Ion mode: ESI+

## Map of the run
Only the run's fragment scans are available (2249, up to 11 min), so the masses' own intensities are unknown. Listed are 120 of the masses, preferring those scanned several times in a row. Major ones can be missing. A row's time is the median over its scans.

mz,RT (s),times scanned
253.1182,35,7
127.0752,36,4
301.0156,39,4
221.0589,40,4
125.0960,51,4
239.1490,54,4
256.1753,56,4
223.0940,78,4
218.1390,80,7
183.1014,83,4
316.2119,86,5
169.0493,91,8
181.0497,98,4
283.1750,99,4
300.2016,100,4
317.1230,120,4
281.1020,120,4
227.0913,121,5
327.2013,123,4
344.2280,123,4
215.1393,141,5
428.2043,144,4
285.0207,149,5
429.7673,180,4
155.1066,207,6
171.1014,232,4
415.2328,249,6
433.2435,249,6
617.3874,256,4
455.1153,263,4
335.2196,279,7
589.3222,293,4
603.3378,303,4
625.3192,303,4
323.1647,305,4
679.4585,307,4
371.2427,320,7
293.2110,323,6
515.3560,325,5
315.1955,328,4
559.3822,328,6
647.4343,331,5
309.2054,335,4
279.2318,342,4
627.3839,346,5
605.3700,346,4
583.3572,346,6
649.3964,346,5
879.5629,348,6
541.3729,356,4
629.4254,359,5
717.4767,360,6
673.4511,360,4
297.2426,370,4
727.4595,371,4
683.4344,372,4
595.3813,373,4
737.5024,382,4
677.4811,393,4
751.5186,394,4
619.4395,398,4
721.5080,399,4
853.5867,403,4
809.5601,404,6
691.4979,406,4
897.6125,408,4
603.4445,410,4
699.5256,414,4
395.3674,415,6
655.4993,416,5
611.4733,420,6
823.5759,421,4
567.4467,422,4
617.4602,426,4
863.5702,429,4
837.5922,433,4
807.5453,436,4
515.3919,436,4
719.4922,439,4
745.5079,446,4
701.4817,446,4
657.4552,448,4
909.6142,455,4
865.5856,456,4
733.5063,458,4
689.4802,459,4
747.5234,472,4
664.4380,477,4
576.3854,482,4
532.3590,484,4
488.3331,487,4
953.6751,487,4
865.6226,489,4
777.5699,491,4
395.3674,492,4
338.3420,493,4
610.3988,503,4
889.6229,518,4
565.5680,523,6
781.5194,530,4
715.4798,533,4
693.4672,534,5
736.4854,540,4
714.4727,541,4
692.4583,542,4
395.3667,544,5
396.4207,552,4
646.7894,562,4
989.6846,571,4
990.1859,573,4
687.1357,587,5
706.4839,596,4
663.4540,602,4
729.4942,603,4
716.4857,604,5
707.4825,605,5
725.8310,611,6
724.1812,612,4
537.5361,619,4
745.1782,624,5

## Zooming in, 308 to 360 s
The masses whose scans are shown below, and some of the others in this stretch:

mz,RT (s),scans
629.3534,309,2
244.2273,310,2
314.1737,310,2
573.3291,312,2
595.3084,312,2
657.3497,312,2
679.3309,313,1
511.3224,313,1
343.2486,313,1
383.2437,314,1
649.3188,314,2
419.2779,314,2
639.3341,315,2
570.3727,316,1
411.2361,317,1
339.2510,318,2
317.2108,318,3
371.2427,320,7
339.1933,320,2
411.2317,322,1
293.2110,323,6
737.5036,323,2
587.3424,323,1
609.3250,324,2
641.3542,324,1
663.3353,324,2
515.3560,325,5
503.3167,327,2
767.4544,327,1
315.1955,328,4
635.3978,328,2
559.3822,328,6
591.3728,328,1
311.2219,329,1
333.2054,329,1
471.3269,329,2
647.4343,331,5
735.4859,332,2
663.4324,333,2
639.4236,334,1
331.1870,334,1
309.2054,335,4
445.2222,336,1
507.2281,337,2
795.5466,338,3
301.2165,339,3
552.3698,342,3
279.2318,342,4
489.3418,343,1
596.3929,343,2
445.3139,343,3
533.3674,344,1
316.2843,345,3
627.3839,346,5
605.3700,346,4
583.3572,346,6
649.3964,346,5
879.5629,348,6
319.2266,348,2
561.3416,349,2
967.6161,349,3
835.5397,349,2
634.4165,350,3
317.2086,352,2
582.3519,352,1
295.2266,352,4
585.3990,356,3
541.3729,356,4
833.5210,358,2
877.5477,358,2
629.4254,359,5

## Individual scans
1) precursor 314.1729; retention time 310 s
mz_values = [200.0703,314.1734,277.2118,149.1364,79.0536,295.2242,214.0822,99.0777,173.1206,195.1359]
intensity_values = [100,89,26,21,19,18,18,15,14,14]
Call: Ion formula C17H25NNaO3+; adduct and structure open. This ion alone may not settle the call. Some main peaks are unassigned, so the spectrum may be mixed.

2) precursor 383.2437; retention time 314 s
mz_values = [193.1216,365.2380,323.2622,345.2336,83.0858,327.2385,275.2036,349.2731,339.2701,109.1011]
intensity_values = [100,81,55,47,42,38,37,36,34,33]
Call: By mass alone: 109.1011 C8H13+, 83.0858 C6H11+.

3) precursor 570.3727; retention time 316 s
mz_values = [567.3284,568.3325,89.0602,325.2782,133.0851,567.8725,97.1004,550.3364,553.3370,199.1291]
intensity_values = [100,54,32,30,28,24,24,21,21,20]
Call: No annotation.

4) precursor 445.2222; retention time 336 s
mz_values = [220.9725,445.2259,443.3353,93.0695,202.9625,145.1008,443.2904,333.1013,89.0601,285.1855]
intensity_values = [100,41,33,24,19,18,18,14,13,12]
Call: By mass alone: 145.1008 C11H13+, 93.0695 C7H9+.

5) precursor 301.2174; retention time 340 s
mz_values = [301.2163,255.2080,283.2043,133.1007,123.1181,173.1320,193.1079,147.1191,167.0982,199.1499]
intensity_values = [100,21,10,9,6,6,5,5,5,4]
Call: By mass alone: 173.1320 C13H17+.

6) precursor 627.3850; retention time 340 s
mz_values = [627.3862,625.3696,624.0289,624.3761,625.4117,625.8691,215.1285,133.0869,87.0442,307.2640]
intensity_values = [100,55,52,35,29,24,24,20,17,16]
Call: Best ion formula, uncertain: C35H56NaO8+. This scan alone may not settle the call.

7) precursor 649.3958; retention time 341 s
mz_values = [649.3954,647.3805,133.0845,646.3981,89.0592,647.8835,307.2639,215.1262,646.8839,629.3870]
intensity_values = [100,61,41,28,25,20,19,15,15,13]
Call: By mass alone: 89.0592 C4H9O2+.

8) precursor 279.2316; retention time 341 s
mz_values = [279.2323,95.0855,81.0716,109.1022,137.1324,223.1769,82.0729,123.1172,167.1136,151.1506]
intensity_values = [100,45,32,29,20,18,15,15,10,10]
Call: Ion formula C18H31O2+; adduct and structure open.

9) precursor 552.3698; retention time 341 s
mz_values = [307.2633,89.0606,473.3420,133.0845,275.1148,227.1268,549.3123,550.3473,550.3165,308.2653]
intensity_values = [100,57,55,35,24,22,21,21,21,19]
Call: Unassigned.

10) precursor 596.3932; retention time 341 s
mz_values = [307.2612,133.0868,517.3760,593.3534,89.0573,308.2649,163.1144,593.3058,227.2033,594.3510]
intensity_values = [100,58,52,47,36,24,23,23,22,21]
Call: Unassigned.

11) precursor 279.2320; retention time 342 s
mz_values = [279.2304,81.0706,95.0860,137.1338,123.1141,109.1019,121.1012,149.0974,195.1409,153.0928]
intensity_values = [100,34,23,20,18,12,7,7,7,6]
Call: Ion formula C18H31O2+; adduct and structure open. This scan alone may not settle the call.

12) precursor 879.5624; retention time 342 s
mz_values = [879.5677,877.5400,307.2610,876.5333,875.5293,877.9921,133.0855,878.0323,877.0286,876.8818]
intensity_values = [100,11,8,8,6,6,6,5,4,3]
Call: Not annotated.

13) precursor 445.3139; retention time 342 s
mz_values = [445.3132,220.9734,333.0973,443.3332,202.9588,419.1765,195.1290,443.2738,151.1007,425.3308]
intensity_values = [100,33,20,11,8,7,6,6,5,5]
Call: Ion formula C22H46NaO7+; adduct and structure open. This ion alone may not settle the call.

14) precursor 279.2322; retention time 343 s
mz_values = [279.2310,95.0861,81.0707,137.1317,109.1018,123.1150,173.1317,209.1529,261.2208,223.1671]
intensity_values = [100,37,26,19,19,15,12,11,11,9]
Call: Ion formula C18H31O2+; adduct and structure open. This scan alone may not settle the call. Estimated probability 0.98.
Annotated peaks:
- 81.0707 C6H9+
- 95.0861 C7H11+
- 109.1018 C8H13+
- 137.1317 C10H17+
- 209.1529 C13H21O2+ (loss of C5H10)
- 261.2208 C18H29O+ (loss of H2O)
- 279.2310 C18H31O2+ (precursor)

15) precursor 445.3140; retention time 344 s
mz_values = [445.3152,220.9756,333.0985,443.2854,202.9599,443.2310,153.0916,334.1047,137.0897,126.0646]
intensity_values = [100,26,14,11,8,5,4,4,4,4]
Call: Ion formula C22H46NaO7+; adduct and structure open. This ion alone may not settle the call.

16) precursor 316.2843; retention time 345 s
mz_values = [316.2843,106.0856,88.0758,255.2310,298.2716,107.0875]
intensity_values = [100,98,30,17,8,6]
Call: Likely N,N-bis(2-hydroxyethyl)tetradecanamide, CCCCCCCCCCCCCC(=O)N(CCO)CCO or a close isomer (C18H37NO3, [M+H]+). Estimated probability 0.72. Likely class: Fatty Acyls.
Annotated peaks:
- 88.0758 C4H10NO+
- 106.0856 C4H12NO2+
- 255.2310 C16H31O2+ (loss of C2H7NO)
- 316.2843 C18H38NO3+ (precursor)

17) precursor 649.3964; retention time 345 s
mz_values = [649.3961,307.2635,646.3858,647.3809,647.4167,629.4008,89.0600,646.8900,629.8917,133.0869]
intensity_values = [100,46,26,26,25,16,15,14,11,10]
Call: By mass alone: 89.0600 C4H9O2+.

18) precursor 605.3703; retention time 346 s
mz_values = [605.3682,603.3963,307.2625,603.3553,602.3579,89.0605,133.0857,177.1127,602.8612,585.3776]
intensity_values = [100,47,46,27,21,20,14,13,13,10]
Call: Best ion formula, uncertain: C34H53O9+. This scan alone may not settle the call.

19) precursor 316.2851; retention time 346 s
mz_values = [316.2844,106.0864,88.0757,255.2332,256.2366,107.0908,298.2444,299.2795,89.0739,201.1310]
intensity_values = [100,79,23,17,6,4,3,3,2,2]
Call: Ion C18H38NO3+, likely [M+H]+ of C18H37NO3; structure open. This scan alone may not settle the call. Estimated probability 0.76.
Annotated peaks:
- 88.0757 C4H10NO+
- 106.0864 C4H12NO2+
- 316.2844 C18H38NO3+ (precursor)
Structure candidates for C18H37NO3 [M+H]+, most likely first:
- N,N-bis(2-hydroxyethyl)tetradecanamide, CCCCCCCCCCCCCC(=O)N(CCO)CCO 0.25
- other 0.75

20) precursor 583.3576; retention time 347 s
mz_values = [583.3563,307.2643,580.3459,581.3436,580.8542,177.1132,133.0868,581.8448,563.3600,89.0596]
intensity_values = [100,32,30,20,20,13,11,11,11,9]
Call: By mass alone: 89.0596 C4H9O2+.

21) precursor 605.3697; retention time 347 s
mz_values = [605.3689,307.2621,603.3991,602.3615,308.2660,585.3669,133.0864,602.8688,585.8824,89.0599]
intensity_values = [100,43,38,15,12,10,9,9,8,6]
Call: Best ion formula, uncertain: C34H53O9+. This scan alone may not settle the call.

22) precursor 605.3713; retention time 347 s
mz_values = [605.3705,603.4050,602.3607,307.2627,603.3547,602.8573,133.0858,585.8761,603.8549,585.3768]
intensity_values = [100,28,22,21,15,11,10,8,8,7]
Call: Unknown.

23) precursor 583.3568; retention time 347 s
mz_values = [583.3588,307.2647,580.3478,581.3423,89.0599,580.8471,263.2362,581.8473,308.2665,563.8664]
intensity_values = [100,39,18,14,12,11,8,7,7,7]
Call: By mass alone: 89.0599 C4H9O2+.

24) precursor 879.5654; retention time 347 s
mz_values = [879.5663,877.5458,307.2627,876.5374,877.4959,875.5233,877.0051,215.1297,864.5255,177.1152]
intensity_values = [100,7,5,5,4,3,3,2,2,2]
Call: Unknown.

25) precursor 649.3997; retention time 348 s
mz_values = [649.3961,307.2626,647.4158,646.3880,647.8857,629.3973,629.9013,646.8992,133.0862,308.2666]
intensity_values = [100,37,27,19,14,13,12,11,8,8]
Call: Not annotated.

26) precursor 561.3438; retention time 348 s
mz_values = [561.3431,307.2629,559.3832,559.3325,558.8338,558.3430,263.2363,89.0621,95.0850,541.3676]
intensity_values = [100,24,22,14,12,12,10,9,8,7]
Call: Best ion formula, uncertain: C32H49O8+. This scan alone may not settle the call.

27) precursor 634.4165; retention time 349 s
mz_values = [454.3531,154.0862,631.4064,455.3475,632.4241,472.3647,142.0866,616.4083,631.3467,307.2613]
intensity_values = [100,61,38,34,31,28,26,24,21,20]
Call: Losses from the precursor: C6H12O6 to 454.3531. By mass alone: 154.0862 C8H12NO2+.

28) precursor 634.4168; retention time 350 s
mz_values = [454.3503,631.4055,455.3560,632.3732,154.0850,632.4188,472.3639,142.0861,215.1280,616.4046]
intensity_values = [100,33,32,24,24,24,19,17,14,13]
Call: Losses from the precursor: H2O to 616.4046, C6H10O5 to 472.3639. By mass alone: 142.0861 C7H12NO2+.

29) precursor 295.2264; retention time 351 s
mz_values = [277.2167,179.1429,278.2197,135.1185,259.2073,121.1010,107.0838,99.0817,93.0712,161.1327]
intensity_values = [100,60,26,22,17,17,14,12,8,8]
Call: Ion formula C18H31O3+; adduct and structure open. This scan alone may not settle the call. Estimated probability 0.98.
Annotated peaks:
- 121.1010 C9H13+
- 161.1327 C12H17+
- 179.1429 C12H19O+
- 277.2167 C18H29O2+ (loss of H2O)

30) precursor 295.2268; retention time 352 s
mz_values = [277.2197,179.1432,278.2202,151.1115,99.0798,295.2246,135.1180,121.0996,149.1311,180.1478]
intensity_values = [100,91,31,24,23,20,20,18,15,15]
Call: Ion formula C18H31O3+; adduct and structure open. This scan alone may not settle the call.

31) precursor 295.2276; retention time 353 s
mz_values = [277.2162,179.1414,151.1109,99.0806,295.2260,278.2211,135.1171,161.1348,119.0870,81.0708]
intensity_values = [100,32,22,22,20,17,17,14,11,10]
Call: Best ion formula, uncertain: C18H31O3+. This scan alone may not settle the call. Estimated probability 0.88.
Annotated peaks:
- 99.0806 C6H11O+
- 135.1171 C10H15+
- 151.1109 C10H15O+
- 277.2162 C18H29O2+ (loss of H2O)
- 295.2260 C18H31O3+ (precursor)

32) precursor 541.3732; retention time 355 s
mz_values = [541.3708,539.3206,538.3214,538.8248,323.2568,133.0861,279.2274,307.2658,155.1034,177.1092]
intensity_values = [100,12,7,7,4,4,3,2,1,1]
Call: Best ion formula, uncertain: C30H53O8+.

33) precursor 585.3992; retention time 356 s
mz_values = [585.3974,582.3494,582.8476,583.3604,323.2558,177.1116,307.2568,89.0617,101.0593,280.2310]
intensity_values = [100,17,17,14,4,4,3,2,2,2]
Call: By mass alone: 101.0593 C5H9O2+.

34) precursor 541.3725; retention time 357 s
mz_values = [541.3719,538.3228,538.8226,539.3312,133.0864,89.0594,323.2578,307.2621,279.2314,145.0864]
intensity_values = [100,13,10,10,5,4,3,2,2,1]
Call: By mass alone: 89.0594 C4H9O2+.

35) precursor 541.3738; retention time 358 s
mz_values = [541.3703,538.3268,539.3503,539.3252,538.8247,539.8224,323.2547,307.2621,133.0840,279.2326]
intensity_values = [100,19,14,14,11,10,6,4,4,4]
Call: Unassigned.

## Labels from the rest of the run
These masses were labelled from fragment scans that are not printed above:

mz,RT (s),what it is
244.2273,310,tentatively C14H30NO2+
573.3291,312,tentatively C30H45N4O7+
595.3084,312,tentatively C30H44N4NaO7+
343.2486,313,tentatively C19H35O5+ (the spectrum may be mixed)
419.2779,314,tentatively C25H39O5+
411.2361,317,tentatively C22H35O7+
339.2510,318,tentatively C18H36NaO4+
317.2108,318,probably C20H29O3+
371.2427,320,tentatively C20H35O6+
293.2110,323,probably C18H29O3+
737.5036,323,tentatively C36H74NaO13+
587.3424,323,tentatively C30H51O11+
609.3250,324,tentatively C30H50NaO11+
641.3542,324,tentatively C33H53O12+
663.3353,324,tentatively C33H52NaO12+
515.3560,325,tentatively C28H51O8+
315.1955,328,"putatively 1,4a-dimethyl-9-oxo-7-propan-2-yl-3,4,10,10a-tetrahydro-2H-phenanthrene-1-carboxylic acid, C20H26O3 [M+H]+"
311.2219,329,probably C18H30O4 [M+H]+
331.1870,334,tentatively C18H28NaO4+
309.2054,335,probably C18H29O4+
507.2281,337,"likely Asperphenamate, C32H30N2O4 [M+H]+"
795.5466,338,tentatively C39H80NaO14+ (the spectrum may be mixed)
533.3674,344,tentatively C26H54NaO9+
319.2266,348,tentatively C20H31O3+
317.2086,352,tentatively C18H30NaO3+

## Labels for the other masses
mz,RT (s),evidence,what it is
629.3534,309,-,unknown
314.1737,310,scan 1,probably C17H25NNaO3+ (the spectrum may be mixed)
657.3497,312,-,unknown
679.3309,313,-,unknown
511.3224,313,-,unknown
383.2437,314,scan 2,unknown
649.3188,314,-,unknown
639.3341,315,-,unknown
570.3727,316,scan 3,unknown
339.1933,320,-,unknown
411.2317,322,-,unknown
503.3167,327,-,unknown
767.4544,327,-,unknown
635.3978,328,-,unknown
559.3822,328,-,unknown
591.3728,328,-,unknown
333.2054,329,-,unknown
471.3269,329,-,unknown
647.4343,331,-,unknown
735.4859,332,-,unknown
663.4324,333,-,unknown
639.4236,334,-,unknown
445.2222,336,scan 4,unknown
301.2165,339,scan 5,unknown
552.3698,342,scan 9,unknown
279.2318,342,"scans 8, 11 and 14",probably C18H31O2+
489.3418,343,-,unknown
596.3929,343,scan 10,unknown
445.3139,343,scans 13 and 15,probably C22H46NaO7+
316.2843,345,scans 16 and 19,"likely N,N-bis(2-hydroxyethyl)tetradecanamide or an isomer, C18H37NO3 [M+H]+, usually a lab contaminant"
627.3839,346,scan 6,tentatively C35H56NaO8+
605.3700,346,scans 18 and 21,tentatively C34H53O9+
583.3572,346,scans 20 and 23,unknown
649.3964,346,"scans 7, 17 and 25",unknown
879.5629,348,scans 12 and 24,unknown
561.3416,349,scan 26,tentatively C32H49O8+
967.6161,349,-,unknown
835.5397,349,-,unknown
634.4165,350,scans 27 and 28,unknown
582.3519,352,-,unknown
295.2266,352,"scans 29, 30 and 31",probably C18H31O3+
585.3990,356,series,"likely an ethoxylated polymer, in a series with steps of C2H4O"
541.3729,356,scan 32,"tentatively C30H53O8+, in a PEG-type series, so probably a contaminant"
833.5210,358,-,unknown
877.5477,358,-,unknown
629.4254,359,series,"likely an ethoxylated polymer, in a series with steps of C2H4O"